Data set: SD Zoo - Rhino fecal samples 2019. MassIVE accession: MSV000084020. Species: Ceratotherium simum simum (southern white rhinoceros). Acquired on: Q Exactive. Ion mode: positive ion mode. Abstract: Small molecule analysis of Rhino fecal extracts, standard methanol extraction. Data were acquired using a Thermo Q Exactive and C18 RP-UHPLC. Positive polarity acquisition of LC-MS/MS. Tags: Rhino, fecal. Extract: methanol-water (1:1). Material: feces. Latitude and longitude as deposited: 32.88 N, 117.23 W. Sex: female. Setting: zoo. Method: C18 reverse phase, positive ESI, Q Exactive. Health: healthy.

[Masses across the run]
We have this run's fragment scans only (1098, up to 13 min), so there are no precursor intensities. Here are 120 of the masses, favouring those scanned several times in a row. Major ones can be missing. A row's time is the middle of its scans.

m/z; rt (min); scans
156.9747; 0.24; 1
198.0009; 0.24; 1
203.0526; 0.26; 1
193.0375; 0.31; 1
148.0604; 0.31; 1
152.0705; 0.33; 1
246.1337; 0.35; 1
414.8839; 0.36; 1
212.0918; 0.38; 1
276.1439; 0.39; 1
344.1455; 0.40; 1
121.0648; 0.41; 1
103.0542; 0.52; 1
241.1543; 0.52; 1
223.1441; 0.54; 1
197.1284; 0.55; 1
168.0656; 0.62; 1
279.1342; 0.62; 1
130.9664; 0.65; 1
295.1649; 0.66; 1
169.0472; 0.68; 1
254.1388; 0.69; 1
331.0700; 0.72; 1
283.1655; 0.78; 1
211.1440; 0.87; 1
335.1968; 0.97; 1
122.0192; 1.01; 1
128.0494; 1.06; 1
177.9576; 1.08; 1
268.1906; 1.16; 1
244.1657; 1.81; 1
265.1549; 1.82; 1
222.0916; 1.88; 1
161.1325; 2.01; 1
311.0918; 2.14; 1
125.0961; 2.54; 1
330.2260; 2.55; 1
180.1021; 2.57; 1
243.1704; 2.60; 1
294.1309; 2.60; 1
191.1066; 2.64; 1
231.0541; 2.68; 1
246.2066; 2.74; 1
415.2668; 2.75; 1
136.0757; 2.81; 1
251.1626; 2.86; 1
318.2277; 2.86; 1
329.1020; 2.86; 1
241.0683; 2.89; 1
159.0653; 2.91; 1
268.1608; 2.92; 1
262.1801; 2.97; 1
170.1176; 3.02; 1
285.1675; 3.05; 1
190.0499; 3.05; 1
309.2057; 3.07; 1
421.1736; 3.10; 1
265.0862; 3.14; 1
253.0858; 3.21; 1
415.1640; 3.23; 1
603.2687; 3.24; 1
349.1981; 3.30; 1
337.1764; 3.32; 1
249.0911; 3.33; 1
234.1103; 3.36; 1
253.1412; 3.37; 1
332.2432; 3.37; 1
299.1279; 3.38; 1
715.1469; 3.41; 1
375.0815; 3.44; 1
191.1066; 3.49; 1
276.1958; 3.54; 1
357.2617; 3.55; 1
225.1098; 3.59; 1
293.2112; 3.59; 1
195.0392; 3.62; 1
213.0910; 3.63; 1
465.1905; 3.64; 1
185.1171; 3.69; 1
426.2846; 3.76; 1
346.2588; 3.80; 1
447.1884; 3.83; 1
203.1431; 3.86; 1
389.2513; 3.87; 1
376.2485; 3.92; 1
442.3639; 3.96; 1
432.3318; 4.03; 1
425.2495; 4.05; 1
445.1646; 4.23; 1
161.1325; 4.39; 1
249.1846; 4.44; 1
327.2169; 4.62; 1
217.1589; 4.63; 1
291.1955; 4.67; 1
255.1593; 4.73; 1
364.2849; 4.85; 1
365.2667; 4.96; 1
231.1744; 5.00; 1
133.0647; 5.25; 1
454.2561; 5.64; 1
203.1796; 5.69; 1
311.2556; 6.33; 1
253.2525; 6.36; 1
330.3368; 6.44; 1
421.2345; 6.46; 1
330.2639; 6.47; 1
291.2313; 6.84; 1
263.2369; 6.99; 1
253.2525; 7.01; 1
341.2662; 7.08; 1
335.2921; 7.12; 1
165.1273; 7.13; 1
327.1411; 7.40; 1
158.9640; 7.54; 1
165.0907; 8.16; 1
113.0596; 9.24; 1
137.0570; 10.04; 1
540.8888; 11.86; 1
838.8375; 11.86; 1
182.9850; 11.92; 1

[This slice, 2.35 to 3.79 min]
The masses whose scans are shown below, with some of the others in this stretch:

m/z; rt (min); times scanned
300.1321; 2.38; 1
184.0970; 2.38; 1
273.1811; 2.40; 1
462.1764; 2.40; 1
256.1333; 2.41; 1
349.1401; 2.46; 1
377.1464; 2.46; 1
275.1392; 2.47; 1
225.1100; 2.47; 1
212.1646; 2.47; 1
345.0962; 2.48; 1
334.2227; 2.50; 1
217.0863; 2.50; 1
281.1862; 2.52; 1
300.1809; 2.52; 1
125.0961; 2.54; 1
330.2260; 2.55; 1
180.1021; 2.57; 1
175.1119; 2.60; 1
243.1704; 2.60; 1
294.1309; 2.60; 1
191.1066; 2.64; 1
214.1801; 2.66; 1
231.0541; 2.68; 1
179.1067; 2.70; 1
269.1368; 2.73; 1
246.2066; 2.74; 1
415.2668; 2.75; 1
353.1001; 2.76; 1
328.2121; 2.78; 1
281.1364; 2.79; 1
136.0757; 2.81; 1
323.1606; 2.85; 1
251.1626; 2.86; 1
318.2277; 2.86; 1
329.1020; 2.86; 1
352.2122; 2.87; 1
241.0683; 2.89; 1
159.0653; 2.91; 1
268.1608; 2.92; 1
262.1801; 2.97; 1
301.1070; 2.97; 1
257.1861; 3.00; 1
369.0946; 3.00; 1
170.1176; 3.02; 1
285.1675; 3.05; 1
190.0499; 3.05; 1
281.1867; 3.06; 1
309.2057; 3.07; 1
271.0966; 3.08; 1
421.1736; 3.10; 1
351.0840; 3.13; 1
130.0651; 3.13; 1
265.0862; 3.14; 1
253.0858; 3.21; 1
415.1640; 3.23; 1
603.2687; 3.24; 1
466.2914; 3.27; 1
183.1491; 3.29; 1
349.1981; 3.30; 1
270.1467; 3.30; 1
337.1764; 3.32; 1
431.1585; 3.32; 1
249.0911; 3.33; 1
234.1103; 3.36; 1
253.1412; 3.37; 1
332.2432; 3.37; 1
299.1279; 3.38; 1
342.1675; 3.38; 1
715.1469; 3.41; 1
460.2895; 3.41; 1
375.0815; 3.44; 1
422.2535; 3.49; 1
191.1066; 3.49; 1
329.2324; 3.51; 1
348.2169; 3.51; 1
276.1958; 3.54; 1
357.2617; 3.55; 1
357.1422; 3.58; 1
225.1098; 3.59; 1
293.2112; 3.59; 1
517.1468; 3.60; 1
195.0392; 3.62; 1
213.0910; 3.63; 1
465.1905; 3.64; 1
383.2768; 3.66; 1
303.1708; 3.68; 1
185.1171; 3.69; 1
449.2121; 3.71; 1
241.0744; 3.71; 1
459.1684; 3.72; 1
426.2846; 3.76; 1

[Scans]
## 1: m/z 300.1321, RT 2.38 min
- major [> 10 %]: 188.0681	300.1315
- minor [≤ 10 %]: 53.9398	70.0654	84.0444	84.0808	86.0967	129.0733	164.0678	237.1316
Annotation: By mass alone: 86.0967 C5H12N+, 84.0808 C5H10N+, 84.0444 C4H6NO+, 70.0654 C4H8N+. Formula: undetermined. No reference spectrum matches.

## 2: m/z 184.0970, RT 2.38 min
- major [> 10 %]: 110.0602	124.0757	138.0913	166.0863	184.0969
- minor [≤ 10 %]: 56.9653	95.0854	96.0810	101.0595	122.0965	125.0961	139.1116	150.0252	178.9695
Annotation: C9H14NO3+; most likely C9H13NO3 as [M+H]+. No structure assigned.
Structure candidates for C9H13NO3 [M+H]+, most likely first: CC1(C)OC(=O)C2C(=O)NCCC21 0.07; O=C(O)CC12CCCN1C(=O)CC2 (in silico) 0.04; not listed 0.89

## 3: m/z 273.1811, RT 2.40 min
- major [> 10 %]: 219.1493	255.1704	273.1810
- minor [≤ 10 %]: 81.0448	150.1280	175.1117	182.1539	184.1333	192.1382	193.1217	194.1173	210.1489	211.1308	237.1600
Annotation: C13H25N2O4+; most likely C13H24N2O4 as [M+H]+. No structure assigned.

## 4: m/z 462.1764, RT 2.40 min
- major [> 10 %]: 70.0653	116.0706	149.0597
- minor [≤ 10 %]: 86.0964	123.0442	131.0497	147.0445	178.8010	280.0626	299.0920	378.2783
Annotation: Best ion formula, uncertain: C23H28NO9+.

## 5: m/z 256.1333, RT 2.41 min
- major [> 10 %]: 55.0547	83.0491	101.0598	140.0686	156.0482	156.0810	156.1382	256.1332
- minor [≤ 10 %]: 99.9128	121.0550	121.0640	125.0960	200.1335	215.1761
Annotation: C16H18NO2+; most likely C16H18NO2 as [M]+. No structure assigned.
Structure candidates for C16H18NO2 [M]+, most likely first: O=C(O)CCCC[n+]1ccc(-c2ccccc2)cc1 (in silico) 0.18; O=C(O)CCCC[n+]1cccc(-c2ccccc2)c1 (in silico) 0.03; not listed 0.79

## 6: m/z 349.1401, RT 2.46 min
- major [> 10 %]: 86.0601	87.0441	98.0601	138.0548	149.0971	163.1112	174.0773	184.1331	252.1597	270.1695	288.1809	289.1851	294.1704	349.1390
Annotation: By mass alone: 174.0773 C8H8N5+, 138.0548 C7H8NO2+, 98.0601 C5H8NO+, 87.0441 C4H7O2+, 86.0601 C4H8NO+. Formula: undetermined. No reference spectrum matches.

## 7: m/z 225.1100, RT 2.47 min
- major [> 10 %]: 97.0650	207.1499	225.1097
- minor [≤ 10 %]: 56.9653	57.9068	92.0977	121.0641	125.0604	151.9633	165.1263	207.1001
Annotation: Losses from the precursor: H2O to 207.1001. By mass alone: 97.0650 C6H9O+. Formula: undetermined. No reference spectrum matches.

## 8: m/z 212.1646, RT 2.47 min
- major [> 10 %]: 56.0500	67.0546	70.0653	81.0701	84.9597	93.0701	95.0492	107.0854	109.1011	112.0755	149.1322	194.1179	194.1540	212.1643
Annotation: Composition C12H22NO2+; not identified further.

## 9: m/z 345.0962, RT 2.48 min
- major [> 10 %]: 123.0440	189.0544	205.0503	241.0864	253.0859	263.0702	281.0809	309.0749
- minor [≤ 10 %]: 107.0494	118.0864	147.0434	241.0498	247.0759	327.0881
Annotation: Losses from the precursor: 2 H2O to 309.0749, CH2O2 + H2O to 281.0809. Best ion formula, uncertain: C18H17O7+.

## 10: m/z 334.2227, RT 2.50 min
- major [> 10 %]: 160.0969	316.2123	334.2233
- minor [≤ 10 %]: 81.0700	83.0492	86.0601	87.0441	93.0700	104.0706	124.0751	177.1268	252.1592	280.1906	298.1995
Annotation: Best ion formula, uncertain: C16H32NO6+.

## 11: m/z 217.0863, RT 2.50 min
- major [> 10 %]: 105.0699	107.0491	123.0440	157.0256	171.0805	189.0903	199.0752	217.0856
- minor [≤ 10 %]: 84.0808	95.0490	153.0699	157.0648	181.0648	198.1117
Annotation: Best ion formula, uncertain: C13H13O3+.

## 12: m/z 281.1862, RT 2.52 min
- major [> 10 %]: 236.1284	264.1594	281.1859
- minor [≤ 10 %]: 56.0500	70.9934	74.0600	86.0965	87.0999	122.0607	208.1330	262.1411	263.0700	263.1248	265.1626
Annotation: Composition C15H25N2O3+; not identified further.
Structure candidates for C15H21NO3 [M+NH4]+, most likely first: Hydroxypethidine, CCOC(=O)C1(c2cccc(O)c2)CCN(C)CC1 0.17; not listed 0.83

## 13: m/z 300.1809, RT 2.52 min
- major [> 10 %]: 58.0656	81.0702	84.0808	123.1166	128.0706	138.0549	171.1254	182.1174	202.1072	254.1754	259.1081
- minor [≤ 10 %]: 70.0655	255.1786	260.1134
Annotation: Best ion formula, uncertain: C15H26NO5+.

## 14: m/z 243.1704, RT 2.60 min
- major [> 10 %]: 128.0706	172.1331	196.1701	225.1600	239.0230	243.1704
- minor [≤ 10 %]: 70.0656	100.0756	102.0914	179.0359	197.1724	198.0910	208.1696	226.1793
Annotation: Composition C12H23N2O3+; not identified further.

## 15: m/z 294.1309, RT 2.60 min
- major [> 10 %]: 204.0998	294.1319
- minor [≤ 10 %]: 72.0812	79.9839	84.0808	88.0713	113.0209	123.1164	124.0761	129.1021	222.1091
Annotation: Best ion formula, uncertain: C13H21NNaO5+.

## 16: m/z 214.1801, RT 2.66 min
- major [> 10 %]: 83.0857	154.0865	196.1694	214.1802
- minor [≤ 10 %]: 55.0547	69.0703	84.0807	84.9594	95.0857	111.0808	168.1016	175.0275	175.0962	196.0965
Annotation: Composition C12H24NO2+; not identified further.

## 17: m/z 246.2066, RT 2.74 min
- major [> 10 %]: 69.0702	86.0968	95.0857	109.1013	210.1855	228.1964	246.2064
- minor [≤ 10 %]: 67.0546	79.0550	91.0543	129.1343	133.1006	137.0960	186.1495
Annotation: Best ion formula, uncertain: C13H28NO3+.

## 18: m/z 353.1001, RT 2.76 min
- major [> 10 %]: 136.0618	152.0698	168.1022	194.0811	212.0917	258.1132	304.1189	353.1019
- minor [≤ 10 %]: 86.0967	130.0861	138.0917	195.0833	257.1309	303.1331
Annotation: By mass alone: 168.1022 C9H14NO2+, 138.0917 C8H12NO+, 136.0618 C5H6N5+, 130.0861 C6H12NO2+, 86.0967 C5H12N+. Possible markers: 136.0618 (protonated adenine). Formula: undetermined. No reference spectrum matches.

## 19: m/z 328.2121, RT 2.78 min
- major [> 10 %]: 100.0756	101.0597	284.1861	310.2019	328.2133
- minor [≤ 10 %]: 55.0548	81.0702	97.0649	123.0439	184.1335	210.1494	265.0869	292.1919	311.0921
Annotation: Best ion formula, uncertain: C17H30NO5+.

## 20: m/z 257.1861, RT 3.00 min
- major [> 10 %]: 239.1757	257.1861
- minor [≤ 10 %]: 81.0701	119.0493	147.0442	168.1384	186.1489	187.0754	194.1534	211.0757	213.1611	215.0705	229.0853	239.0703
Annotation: Composition C13H25N2O3+; not identified further.

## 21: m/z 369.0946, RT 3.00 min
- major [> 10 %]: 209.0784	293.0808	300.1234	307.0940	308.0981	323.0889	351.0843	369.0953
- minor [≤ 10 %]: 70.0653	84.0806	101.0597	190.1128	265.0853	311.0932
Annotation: C18H18NaO7+; most likely C18H18O7 as [M+Na]+. No structure assigned.

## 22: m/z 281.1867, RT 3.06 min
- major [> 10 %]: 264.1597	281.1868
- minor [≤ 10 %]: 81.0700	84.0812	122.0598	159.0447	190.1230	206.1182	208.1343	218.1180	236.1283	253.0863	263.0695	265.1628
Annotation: Composition C15H25N2O3+; not identified further.

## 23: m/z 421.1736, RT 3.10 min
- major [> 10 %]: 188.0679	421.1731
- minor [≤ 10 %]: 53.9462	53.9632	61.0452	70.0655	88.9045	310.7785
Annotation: Best ion formula, uncertain: C22H26N2NaO5+.

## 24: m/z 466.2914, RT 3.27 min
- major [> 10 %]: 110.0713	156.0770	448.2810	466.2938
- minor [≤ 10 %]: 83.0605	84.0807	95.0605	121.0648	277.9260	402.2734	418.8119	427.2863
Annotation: C24H40N3O6+; most likely C24H39N3O6 as [M+H]+. No structure assigned.

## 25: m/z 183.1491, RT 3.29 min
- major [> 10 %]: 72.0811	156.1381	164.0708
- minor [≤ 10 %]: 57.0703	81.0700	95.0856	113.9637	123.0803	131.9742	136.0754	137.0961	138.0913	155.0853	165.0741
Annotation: Composition C10H19N2O+; not identified further.

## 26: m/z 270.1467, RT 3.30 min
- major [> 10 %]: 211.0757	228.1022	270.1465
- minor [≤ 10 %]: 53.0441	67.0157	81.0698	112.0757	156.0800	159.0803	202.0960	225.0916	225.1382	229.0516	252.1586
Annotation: Composition C15H21NNaO2+; not identified further. This ion alone may not settle the call.

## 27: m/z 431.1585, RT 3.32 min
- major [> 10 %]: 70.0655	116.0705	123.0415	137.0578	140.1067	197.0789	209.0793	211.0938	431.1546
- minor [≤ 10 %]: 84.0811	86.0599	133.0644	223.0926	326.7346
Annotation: By mass alone: 140.1067 C8H14NO+, 116.0705 C5H10NO2+, 86.0599 C4H8NO+, 84.0811 C5H10N+, 70.0655 C4H8N+. Possible markers: 84.0811 (lysine or pipecolate immonium), 70.0655 (proline immonium). Formula: undetermined. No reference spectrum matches.

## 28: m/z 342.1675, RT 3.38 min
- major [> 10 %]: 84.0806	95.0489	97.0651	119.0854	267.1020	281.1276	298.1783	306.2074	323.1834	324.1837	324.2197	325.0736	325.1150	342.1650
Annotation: Losses from the precursor: CO2 to 298.1783. C18H25NNaO4+; most likely C18H25NO4 as [M+Na]+. No structure assigned. This ion alone may not settle the call.

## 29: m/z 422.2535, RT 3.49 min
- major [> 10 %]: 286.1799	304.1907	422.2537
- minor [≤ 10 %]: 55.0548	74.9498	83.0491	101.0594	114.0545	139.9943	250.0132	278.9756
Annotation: Composition C23H36NO6+; not identified further.

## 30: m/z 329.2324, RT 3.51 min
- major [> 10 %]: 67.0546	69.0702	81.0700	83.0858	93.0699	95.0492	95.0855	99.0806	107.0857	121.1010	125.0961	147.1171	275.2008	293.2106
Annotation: Composition C18H33O5+; not identified further.

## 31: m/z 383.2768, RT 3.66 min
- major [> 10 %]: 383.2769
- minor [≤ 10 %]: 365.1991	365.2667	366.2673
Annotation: C20H40NaO5+; most likely C20H40O5 as [M+Na]+. No structure assigned.

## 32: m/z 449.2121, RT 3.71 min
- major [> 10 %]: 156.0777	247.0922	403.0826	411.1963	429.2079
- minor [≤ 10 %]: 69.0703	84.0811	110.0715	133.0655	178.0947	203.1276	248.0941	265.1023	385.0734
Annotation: By mass alone: 110.0715 C5H8N3+, 84.0811 C5H10N+, 69.0703 C5H9+. Formula: undetermined. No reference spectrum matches.

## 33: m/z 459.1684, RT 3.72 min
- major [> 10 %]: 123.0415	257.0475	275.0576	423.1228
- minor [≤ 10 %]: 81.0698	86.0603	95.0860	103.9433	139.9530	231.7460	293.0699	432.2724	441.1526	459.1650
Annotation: By mass alone: 95.0860 C7H11+, 86.0603 C4H8NO+, 81.0698 C6H9+. Formula: undetermined. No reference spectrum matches.

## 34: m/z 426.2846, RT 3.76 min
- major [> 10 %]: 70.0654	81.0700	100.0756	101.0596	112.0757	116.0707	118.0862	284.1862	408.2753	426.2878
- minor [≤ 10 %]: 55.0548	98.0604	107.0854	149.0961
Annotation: Composition C23H40NO6+; not identified further.

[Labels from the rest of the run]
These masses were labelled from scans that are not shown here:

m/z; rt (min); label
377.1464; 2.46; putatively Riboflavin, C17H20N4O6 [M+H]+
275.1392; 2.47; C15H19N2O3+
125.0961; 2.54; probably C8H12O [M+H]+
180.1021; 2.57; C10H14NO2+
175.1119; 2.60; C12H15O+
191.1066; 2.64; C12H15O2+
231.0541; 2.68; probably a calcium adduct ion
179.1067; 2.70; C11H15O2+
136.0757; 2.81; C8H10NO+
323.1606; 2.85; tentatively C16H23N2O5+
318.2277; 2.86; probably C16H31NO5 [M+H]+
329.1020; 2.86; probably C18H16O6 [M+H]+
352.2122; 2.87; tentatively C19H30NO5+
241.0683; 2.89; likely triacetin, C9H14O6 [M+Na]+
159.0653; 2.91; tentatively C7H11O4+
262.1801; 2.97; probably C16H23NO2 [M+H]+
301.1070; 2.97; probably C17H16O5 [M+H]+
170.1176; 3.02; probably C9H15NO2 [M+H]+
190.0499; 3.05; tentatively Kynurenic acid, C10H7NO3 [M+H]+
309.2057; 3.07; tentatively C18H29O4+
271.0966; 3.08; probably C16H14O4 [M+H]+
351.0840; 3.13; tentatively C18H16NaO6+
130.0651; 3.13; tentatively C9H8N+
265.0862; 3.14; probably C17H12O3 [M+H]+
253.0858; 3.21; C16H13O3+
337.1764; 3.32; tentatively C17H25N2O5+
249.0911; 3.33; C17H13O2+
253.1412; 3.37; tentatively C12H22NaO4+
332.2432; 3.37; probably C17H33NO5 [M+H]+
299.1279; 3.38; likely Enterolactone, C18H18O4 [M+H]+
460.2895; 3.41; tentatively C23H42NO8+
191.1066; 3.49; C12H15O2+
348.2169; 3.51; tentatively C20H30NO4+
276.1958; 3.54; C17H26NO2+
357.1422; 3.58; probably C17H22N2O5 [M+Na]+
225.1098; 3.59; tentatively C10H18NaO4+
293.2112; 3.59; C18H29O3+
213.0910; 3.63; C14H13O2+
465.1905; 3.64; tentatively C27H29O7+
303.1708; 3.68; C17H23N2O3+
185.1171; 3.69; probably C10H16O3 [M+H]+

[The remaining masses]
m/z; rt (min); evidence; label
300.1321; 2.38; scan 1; unknown
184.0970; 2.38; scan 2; probably C9H13NO3 [M+H]+
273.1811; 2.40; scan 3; probably C13H24N2O4 [M+H]+
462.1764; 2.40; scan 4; tentatively C23H28NO9+
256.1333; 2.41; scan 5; probably C16H18NO2 [M]+
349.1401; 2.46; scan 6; unknown
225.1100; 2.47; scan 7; unknown
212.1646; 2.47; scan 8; C12H22NO2+
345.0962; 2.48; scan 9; tentatively C18H17O7+
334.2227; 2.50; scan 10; tentatively C16H32NO6+
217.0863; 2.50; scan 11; tentatively C13H13O3+
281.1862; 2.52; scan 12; C15H25N2O3+
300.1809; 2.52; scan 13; tentatively C15H26NO5+
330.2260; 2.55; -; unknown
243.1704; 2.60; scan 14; C12H23N2O3+
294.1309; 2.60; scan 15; tentatively C13H21NNaO5+
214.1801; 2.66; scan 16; C12H24NO2+
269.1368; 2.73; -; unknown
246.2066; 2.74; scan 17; tentatively C13H28NO3+
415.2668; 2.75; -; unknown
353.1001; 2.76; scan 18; unknown
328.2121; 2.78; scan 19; tentatively C17H30NO5+
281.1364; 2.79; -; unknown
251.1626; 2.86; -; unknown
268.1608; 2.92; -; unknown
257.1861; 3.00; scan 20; C13H25N2O3+
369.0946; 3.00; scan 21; probably C18H18O7 [M+Na]+
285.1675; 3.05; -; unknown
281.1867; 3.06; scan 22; C15H25N2O3+
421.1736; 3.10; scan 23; tentatively C22H26N2NaO5+
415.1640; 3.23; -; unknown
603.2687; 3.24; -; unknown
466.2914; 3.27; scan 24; probably C24H39N3O6 [M+H]+
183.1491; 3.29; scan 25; C10H19N2O+
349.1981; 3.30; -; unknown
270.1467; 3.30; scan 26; probably C15H21NNaO2+
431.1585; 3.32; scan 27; unknown
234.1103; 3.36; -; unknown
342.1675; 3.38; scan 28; probably C18H25NO4 [M+Na]+
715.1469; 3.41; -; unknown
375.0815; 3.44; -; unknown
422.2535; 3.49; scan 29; C23H36NO6+
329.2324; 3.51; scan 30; C18H33O5+
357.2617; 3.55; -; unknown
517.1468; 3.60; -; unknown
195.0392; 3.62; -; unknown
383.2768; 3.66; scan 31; probably C20H40O5 [M+Na]+
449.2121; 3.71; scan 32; unknown
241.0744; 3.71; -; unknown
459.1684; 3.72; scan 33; unknown
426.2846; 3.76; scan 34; C23H40NO6+